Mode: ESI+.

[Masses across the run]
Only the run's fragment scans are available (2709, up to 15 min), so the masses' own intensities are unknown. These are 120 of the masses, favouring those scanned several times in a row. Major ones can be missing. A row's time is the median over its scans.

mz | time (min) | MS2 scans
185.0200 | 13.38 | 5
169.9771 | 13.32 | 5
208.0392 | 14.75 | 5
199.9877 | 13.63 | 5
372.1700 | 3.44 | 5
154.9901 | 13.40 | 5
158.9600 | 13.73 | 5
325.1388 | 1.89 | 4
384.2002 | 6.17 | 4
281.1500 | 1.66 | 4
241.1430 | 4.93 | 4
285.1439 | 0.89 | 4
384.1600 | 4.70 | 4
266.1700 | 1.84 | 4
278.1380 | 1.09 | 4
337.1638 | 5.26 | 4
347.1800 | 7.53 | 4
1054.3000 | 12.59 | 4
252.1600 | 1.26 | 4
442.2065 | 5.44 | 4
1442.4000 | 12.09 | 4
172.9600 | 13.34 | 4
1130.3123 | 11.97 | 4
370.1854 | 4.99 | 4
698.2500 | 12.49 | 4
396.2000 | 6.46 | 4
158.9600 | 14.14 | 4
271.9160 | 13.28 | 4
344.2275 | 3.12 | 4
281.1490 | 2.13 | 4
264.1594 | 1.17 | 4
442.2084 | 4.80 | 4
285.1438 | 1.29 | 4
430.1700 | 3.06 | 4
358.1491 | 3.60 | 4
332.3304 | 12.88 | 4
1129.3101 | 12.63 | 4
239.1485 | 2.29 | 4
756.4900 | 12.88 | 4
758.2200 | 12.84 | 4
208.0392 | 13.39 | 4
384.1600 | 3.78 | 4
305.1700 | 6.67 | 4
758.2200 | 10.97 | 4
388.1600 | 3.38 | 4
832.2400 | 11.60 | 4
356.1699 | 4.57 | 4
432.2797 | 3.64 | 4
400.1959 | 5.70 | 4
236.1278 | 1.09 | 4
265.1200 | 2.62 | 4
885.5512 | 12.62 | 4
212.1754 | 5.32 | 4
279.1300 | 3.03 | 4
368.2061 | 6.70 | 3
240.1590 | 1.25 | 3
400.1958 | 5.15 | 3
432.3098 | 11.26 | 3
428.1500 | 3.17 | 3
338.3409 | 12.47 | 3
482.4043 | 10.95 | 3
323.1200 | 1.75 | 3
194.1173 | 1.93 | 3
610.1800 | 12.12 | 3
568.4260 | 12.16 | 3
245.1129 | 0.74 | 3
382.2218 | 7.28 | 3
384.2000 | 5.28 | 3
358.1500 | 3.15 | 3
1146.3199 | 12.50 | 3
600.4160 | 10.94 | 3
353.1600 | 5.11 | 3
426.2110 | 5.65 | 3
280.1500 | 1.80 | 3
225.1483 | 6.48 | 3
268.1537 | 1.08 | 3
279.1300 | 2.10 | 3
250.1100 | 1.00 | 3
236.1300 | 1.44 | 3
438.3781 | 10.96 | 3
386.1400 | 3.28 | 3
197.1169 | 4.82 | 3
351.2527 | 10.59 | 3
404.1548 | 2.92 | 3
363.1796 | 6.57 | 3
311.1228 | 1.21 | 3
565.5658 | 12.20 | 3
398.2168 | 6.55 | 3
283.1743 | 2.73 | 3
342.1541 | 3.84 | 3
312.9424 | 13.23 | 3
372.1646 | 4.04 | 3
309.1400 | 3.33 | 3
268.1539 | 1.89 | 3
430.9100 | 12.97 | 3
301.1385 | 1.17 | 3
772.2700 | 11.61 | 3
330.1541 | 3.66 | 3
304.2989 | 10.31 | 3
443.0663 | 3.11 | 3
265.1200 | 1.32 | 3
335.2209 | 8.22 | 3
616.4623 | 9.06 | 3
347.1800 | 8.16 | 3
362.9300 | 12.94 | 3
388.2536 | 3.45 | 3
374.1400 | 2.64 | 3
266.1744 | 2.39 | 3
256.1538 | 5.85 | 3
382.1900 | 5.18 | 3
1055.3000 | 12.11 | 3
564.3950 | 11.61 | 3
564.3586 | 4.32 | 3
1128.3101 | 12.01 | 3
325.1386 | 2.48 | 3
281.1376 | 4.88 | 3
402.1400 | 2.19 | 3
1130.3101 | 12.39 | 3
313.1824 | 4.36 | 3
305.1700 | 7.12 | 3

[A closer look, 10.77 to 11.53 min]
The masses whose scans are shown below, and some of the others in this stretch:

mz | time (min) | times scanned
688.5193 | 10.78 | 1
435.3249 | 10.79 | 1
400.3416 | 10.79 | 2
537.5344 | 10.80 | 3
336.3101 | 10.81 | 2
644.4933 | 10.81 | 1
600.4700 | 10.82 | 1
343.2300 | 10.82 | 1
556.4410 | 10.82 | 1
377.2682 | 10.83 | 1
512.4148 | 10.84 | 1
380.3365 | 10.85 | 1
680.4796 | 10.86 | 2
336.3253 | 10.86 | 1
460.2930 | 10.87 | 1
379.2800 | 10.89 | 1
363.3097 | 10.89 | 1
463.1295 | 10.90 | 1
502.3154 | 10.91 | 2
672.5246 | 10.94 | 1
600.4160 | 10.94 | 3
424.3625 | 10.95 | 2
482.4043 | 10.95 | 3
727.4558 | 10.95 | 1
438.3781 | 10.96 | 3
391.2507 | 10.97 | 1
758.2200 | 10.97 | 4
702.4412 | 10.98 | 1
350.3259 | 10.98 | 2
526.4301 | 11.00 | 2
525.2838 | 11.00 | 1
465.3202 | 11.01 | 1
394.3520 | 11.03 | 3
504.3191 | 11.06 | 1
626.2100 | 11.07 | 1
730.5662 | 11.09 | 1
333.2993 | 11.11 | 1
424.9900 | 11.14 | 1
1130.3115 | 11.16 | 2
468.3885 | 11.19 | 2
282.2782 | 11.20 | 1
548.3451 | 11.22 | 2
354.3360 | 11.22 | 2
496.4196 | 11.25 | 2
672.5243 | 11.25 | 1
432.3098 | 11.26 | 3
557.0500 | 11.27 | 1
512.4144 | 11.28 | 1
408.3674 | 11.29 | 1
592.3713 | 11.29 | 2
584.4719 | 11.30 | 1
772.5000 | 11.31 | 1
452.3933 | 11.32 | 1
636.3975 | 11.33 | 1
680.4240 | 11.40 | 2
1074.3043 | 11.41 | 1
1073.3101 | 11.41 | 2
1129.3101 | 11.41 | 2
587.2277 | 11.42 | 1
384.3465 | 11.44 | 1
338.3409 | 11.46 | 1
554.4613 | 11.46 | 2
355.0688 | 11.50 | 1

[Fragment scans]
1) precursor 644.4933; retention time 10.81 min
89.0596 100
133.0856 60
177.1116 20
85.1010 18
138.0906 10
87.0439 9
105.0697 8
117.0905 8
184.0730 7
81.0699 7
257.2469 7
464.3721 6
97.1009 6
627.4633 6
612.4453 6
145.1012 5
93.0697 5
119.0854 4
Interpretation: [M+NH4]+ of C32H66O11; a weak lead is CCCCCCCCCCCCOCCOCCOCCOCCOCCOCCOCCOCCOCCOCCO or something close to it. Estimated probability 0.64. Class: Organooxygen compounds.

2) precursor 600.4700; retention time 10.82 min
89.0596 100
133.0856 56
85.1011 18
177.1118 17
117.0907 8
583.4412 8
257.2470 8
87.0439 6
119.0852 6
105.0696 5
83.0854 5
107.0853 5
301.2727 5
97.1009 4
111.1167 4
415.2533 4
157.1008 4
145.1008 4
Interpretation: Assigned ions: 89.0596 C4H9O2+, 85.1011 C6H13+. C30H62O10, [M+NH4]+: Polidocanol or an isomer (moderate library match). C(CCCCCCCCCC)COCCOCCOCCOCCOCCOCCOCCOCCOCCO Branching and double-bond position are not determined by this spectrum. Belongs to Organic oxygen compounds > Organooxygen compounds.

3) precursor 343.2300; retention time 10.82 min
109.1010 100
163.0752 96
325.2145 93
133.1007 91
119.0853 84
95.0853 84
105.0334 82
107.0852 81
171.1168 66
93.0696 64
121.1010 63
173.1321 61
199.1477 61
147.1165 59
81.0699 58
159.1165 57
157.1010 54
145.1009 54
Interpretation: Fragments with one fitting formula: 119.0853 C9H11+, 109.1010 C8H13+, 107.0852 C8H11+, 95.0853 C7H11+, 93.0696 C7H9+.

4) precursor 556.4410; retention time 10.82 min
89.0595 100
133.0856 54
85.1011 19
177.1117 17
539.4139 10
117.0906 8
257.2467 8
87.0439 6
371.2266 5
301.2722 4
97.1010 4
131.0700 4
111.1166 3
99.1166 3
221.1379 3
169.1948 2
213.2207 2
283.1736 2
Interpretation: Assigned product ions: 539.4139 C28H59O9+, 257.2467 C16H33O2+, 177.1117 C8H17O4+, 117.0906 C6H13O2+, 89.0595 C4H9O2+, 85.1011 C6H13+. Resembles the [M+NH4]+ spectrum of Polidocanol (CCCCCCCCCCCCOCCOCCOCCOCCOCCOCCOCCOCCOCCO, m/z 600.4681); the precursor differs by -C2H4O. Likely C28H58O9, observed as [M+NH4]+. The link is tentative.

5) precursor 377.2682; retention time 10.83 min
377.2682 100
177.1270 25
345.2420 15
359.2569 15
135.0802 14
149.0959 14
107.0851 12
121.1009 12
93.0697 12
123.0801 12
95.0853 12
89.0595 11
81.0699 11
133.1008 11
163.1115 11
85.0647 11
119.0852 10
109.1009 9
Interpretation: Assigned ions: 345.2420 C22H33O3+, 177.1270 C12H17O+. The ion is C23H37O4+. Estimated probability 1.00.

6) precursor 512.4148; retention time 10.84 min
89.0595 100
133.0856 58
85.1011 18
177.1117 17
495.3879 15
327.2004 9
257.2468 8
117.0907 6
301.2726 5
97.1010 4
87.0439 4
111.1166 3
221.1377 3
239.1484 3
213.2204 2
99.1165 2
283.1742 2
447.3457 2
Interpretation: Mass differences fit NH3 to 495.3879. Fragments: 495.3879 C26H55O8+, 177.1117 C8H17O4+, 89.0595 C4H9O2+, 85.1011 C6H13+. [M+NH4]+ of C26H54O8; probably Dodecylheptaglycol, CCCCCCCCCCCCOCCOCCOCCOCCOCCOCCOCCO or a near isomer. Estimated probability 0.70. Class: Organooxygen compounds.

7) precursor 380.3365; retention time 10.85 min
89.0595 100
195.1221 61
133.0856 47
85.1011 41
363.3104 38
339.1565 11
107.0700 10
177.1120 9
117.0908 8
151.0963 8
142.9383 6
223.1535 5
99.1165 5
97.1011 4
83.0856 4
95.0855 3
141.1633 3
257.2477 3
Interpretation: Mass differences fit NH3 to 363.3104. Fragments: 363.3104 C20H43O5+, 195.1221 C8H19O5+, 85.1011 C6H13+. [M+NH4]+ of C20H42O5; probably 3,6,9,12-Tetraoxatetracosan-1-ol, CCCCCCCCCCCCOCCOCCOCCOCCO or a near isomer. Estimated probability 0.82. Class: Organooxygen compounds.

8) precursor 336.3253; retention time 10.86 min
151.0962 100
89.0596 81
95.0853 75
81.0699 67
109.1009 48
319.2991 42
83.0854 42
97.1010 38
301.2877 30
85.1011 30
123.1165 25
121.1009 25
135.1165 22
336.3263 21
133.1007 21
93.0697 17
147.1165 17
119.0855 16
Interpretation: Mass differences fit NH3 to 319.2991, H2O + NH3 to 301.2877. Assigned ions: 95.0853 C7H11+, 81.0699 C6H9+. Tentative composition C22H42NO+. Estimated probability 0.87.

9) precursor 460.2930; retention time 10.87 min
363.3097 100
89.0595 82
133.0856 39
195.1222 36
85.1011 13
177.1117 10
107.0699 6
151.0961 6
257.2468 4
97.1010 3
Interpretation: Assigned ions: 363.3097 C20H43O5+, 195.1222 C8H19O5+, 177.1117 C8H17O4+, 107.0699 C4H11O3+, 89.0595 C4H9O2+, 85.1011 C6H13+. [M+NH4]+ of C20H42O8S; probably CCCCCCCCCCCCOCCOCCOCCOCCOS(=O)(=O)O or a near isomer. Estimated probability 0.75. Class: Organic sulfuric acids and derivatives.

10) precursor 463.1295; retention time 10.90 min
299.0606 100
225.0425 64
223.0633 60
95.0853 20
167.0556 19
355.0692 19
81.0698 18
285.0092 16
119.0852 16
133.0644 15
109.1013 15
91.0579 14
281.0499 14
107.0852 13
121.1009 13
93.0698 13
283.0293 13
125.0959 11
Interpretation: Fragments with one fitting formula: 119.0852 C9H11+, 109.1013 C8H13+, 107.0852 C8H11+, 95.0853 C7H11+, 81.0698 C6H9+. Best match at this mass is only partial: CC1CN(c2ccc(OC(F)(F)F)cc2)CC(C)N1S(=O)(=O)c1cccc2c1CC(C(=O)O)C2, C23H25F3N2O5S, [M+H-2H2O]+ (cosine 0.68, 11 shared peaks).

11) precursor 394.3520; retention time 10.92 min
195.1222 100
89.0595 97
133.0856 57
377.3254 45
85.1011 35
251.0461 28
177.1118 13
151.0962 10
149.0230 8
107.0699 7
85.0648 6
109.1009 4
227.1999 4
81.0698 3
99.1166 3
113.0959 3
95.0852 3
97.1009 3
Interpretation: Assigned product ions: 377.3254 C21H45O5+, 195.1222 C8H19O5+, 151.0962 C6H15O4+, 107.0699 C4H11O3+, 85.1011 C6H13+, 85.0648 C5H9O+. Likely formula C21H44O5 ([M+NH4]+, ion C21H48NO5+). Estimated probability 0.93. Class: Organooxygen compounds.
Chance of each structure for C21H44O5 [M+NH4]+: 2-[2-[2-(2-tridecoxyethoxy)ethoxy]ethoxy]ethanol, CCCCCCCCCCCCCOCCOCCOCCOCCO (13%); 2-[2-[2-(2-tridecan-7-yloxyethoxy)ethoxy]ethoxy]ethanol, CCCCCCC(CCCCCC)OCCOCCOCCOCCO (6%); CCCCCCCCCCCC(C)OCCOCCOCCOCCO (in silico) (4%); other (77%)

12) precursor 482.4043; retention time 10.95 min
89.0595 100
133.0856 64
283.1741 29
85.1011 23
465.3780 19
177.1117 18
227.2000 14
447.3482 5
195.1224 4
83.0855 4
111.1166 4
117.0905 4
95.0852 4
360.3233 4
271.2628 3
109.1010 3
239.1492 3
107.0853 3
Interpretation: Assigned product ions: 465.3780 C25H53O7+, 283.1741 C12H27O7+, 227.2000 C14H27O2+, 195.1224 C8H19O5+, 85.1011 C6H13+. Likely formula C25H52O7 ([M+NH4]+, ion C25H56NO7+). Estimated probability 0.97. Class: Organooxygen compounds.

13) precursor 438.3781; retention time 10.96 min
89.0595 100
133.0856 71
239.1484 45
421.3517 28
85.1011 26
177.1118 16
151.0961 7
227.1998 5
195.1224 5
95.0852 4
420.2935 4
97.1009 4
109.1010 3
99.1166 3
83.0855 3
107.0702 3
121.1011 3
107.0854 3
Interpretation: Assigned ions: 421.3517 C23H49O6+, 239.1484 C10H23O6+, 85.1011 C6H13+. Likely formula C23H48O6 ([M+NH4]+, ion C23H52NO6+). Estimated probability 0.98. Class: Organooxygen compounds.

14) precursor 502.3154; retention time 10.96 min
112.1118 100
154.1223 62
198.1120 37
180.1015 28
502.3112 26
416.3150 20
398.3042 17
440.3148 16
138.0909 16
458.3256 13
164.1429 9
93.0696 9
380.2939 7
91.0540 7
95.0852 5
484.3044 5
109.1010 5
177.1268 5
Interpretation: Fragments: 198.1120 C10H16NO3+, 154.1223 C9H16NO+, 112.1118 C7H14N+. The ion is C29H44NO6+. Estimated probability 0.97.

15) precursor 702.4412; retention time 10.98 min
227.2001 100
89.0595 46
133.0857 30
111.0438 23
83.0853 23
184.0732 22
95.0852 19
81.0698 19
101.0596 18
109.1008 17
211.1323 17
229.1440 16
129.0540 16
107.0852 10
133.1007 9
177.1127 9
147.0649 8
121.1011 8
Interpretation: Ranked ion formulas (unconfirmed): C36H64NO12+ 0.68. If right, neutral C36H60O12, [M+NH4]+. Under C36H64NO12+: assigned ions: 227.2001 C14H27O2+, 111.0438 C6H7O2+, 95.0852 C7H11+, 89.0595 C4H9O2+, 83.0853 C6H11+, 81.0698 C6H9+.

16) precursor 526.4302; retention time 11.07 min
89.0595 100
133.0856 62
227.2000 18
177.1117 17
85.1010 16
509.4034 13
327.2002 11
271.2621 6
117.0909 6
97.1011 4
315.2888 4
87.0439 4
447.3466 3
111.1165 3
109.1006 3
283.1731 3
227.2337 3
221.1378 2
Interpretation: Likely formula C27H56O8 ([M+NH4]+, ion C27H60NO8+). Estimated probability 0.93. Class: Organooxygen compounds.
Chance of each structure for C27H56O8 [M+NH4]+: CCCCCCCCCCCCCOCCOCCOCCOCCOCCOCCOCCO (45%); CC(C)CCCCCCCCCCOCCOCCOCCOCCOCCOCCOCCO (6%); other (49%)

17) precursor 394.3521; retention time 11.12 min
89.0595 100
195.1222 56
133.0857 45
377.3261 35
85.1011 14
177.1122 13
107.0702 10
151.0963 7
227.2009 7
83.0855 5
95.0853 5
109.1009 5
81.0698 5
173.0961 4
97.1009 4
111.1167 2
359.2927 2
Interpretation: Fragment formulas: 377.3261 C21H45O5+, 195.1222 C8H19O5+, 85.1011 C6H13+. Likely formula C21H44O5 ([M+NH4]+, ion C21H48NO5+). Estimated probability 0.94. Class: Organooxygen compounds.
Chance of each structure for C21H44O5 [M+NH4]+: 2-[2-[2-(2-tridecoxyethoxy)ethoxy]ethoxy]ethanol, CCCCCCCCCCCCCOCCOCCOCCOCCO (13%); 2-[2-[2-(2-tridecan-7-yloxyethoxy)ethoxy]ethoxy]ethanol, CCCCCCC(CCCCCC)OCCOCCOCCOCCO (6%); CCCCCCCCCCCC(C)OCCOCCOCCOCCO (in silico) (4%); other (77%)

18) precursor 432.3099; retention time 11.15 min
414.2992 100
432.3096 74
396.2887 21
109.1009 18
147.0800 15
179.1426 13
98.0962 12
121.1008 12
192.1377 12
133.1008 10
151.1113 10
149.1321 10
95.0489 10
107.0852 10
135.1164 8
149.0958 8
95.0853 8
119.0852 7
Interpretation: Fragment formulas: 414.2992 C26H40NO3+, 396.2887 C26H38NO2+, 147.0800 C10H11O+, 109.1009 C8H13+. The ion is C26H42NO4+. Estimated probability 1.00.

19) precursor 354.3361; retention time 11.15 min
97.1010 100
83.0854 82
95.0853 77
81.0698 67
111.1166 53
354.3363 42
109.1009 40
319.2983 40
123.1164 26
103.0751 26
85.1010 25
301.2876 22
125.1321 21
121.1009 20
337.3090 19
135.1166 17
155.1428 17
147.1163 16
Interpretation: The ion is C22H44NO2+. Estimated probability 0.96.

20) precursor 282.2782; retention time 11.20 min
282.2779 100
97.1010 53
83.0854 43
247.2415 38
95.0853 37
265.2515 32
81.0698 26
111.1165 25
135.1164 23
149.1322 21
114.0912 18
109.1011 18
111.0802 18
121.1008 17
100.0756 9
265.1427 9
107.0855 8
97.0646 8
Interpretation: Mass differences fit NH3 to 265.2515, H2O + NH3 to 247.2415. Fragment formulas: 247.2415 C18H31+, 97.1010 C7H13+, 83.0854 C6H11+. Tentatively the lipid FA 18:1 amide (C18H35NO, [M+H]+). Estimated probability 0.52.

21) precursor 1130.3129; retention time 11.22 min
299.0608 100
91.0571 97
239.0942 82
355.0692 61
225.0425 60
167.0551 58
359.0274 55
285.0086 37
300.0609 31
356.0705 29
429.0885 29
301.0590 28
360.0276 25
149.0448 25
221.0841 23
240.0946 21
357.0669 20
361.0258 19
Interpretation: Reads as siloxane background ion. Estimated probability 0.95.

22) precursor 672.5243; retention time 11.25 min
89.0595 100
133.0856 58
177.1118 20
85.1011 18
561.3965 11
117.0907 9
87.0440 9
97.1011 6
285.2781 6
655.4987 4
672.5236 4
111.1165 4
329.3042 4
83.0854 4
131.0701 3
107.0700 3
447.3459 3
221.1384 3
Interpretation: Fragment formulas: 177.1118 C8H17O4+, 117.0907 C6H13O2+, 89.0595 C4H9O2+, 85.1011 C6H13+. Likely formula C34H70O11 ([M+NH4]+, ion C34H74NO11+). Estimated probability 0.98. Class: Organooxygen compounds.
Chance of each structure for C34H70O11 [M+NH4]+: CCCCCCCCCCCCCCOCCOCCOCCOCCOCCOCCOCCOCCOCCOCCO (50%); other (50%)

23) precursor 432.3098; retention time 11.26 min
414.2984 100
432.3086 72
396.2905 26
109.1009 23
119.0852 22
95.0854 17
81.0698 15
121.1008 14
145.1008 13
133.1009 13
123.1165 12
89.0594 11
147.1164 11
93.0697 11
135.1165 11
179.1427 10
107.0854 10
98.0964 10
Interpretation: Peaks explained: 414.2984 C26H40NO3+, 123.1165 C9H15+, 119.0852 C9H11+, 109.1009 C8H13+, 95.0854 C7H11+, 81.0698 C6H9+. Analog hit: Deoxycholic acid | CC(CCC(=O)O)C1CCC2C3CCC4CC(O)CCC4(C)C3CC(O)C12C | [M+H-H2O]+ | delta +57.0215 | +C2H3NO. That gives C26H42NO4+. The formula is firmer than the structure.

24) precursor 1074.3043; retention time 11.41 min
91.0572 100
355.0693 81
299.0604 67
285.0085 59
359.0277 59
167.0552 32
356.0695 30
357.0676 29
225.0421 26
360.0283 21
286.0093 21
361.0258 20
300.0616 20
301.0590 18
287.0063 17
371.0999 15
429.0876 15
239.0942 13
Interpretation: Reads as siloxane background ion. Estimated probability 0.95.

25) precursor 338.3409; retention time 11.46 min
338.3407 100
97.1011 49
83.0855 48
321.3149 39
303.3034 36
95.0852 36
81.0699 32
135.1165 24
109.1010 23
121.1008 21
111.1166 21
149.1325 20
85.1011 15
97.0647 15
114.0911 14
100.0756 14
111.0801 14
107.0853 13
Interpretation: Assigned ions: 97.1011 C7H13+, 83.0855 C6H11+. The ion is C22H44NO+. Estimated probability 1.00. Class: Fatty Acyls.

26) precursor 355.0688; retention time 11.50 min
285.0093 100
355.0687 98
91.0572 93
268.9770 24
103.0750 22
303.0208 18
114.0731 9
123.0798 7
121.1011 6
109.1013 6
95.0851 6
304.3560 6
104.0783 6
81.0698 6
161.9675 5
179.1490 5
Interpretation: Fragments with one fitting formula: 109.1013 C8H13+, 103.0750 C5H11O2+, 95.0851 C7H11+, 81.0698 C6H9+.

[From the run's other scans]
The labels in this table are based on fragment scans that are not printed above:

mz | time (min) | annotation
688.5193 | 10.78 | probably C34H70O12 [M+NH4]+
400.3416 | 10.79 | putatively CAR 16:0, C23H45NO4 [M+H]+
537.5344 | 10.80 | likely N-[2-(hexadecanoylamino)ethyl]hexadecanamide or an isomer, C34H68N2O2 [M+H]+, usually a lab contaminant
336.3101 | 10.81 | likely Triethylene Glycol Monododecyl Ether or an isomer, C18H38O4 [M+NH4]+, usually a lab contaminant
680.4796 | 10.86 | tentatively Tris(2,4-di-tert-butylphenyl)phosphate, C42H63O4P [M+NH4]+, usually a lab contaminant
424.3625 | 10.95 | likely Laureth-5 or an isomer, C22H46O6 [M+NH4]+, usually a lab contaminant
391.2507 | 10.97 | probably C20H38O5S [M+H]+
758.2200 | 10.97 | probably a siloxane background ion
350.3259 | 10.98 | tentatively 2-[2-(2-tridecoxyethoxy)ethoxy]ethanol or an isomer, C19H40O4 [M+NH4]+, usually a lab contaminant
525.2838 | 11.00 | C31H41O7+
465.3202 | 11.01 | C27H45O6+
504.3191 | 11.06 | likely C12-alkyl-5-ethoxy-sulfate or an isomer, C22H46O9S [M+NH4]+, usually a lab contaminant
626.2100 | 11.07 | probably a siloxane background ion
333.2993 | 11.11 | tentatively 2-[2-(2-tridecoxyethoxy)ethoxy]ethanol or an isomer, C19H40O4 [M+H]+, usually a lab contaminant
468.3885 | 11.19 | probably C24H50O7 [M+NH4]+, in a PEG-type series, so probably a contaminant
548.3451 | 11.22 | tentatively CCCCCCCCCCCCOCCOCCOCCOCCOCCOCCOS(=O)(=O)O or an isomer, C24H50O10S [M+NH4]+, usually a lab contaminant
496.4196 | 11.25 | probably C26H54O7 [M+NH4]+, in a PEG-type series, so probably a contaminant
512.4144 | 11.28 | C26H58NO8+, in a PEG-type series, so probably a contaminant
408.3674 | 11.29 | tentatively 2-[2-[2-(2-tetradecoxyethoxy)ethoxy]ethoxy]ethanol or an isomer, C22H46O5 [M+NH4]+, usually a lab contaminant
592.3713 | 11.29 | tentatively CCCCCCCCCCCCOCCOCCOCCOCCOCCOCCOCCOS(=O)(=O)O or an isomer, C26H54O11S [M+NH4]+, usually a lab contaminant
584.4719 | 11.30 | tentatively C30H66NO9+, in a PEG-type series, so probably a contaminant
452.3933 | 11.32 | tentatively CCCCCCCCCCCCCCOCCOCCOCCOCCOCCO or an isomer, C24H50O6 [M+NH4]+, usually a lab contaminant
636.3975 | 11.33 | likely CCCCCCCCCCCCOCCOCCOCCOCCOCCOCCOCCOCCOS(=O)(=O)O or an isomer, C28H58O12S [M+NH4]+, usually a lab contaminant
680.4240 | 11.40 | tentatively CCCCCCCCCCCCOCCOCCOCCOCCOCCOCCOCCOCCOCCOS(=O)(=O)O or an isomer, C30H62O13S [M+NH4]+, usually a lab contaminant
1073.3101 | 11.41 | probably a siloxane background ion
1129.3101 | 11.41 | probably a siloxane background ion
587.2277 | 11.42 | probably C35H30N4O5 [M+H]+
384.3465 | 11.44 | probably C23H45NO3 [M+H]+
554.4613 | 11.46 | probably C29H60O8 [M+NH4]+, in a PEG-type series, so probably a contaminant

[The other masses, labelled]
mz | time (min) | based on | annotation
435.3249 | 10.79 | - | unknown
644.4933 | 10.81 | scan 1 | tentatively CCCCCCCCCCCCOCCOCCOCCOCCOCCOCCOCCOCCOCCOCCO or an isomer, C32H66O11 [M+NH4]+, usually a lab contaminant
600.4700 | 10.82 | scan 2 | tentatively Polidocanol or an isomer, C30H62O10 [M+NH4]+, usually a lab contaminant
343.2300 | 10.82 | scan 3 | unknown
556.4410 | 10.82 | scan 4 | probably C28H58O9 [M+NH4]+, in a PEG-type series, so probably a contaminant
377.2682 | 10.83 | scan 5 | C23H37O4+
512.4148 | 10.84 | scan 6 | likely Dodecylheptaglycol or an isomer, C26H54O8 [M+NH4]+, usually a lab contaminant
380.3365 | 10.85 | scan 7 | likely 3,6,9,12-Tetraoxatetracosan-1-ol or an isomer, C20H42O5 [M+NH4]+, usually a lab contaminant
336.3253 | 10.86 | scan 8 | tentatively C22H42NO+
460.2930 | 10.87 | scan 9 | likely CCCCCCCCCCCCOCCOCCOCCOCCOS(=O)(=O)O or an isomer, C20H42O8S [M+NH4]+, usually a lab contaminant
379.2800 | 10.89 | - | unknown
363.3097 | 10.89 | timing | probably [M+H]+ of the molecule that gives 380.3365 (likely 3,6,9,12-Tetraoxatetracosan-1-ol or an isomer), usually a lab contaminant
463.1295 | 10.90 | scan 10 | unknown
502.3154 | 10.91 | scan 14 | C29H44NO6+
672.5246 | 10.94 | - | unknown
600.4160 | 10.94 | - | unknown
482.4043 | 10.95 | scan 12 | probably C25H52O7 [M+NH4]+, in a PEG-type series, so probably a contaminant
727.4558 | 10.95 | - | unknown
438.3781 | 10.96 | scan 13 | probably C23H48O6 [M+NH4]+, in a PEG-type series, so probably a contaminant
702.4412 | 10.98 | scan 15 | unknown
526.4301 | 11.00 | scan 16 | probably C27H56O8 [M+NH4]+, in a PEG-type series, so probably a contaminant
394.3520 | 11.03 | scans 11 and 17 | probably C21H44O5 [M+NH4]+, in a PEG-type series, so probably a contaminant
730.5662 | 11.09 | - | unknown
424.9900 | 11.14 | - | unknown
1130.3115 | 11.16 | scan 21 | probably a siloxane background ion
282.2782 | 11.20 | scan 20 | tentatively FA 18:1 amide, C18H35NO [M+H]+, usually a lab contaminant
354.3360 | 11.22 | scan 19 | C22H44NO2+
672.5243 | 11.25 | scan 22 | probably C34H70O11 [M+NH4]+
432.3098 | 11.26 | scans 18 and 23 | C26H42NO4+
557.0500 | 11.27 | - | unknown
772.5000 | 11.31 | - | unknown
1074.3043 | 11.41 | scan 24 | probably a siloxane background ion
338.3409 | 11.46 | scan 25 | C22H44NO+
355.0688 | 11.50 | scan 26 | unknown

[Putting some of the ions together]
- At 10.85 min, 2 masses probably come from one molecule, likely 3,6,9,12-Tetraoxatetracosan-1-ol or an isomer (C20H42O5), usually a lab contaminant: 380.3365 [M+NH4]+ and 363.3097 [M+H]+.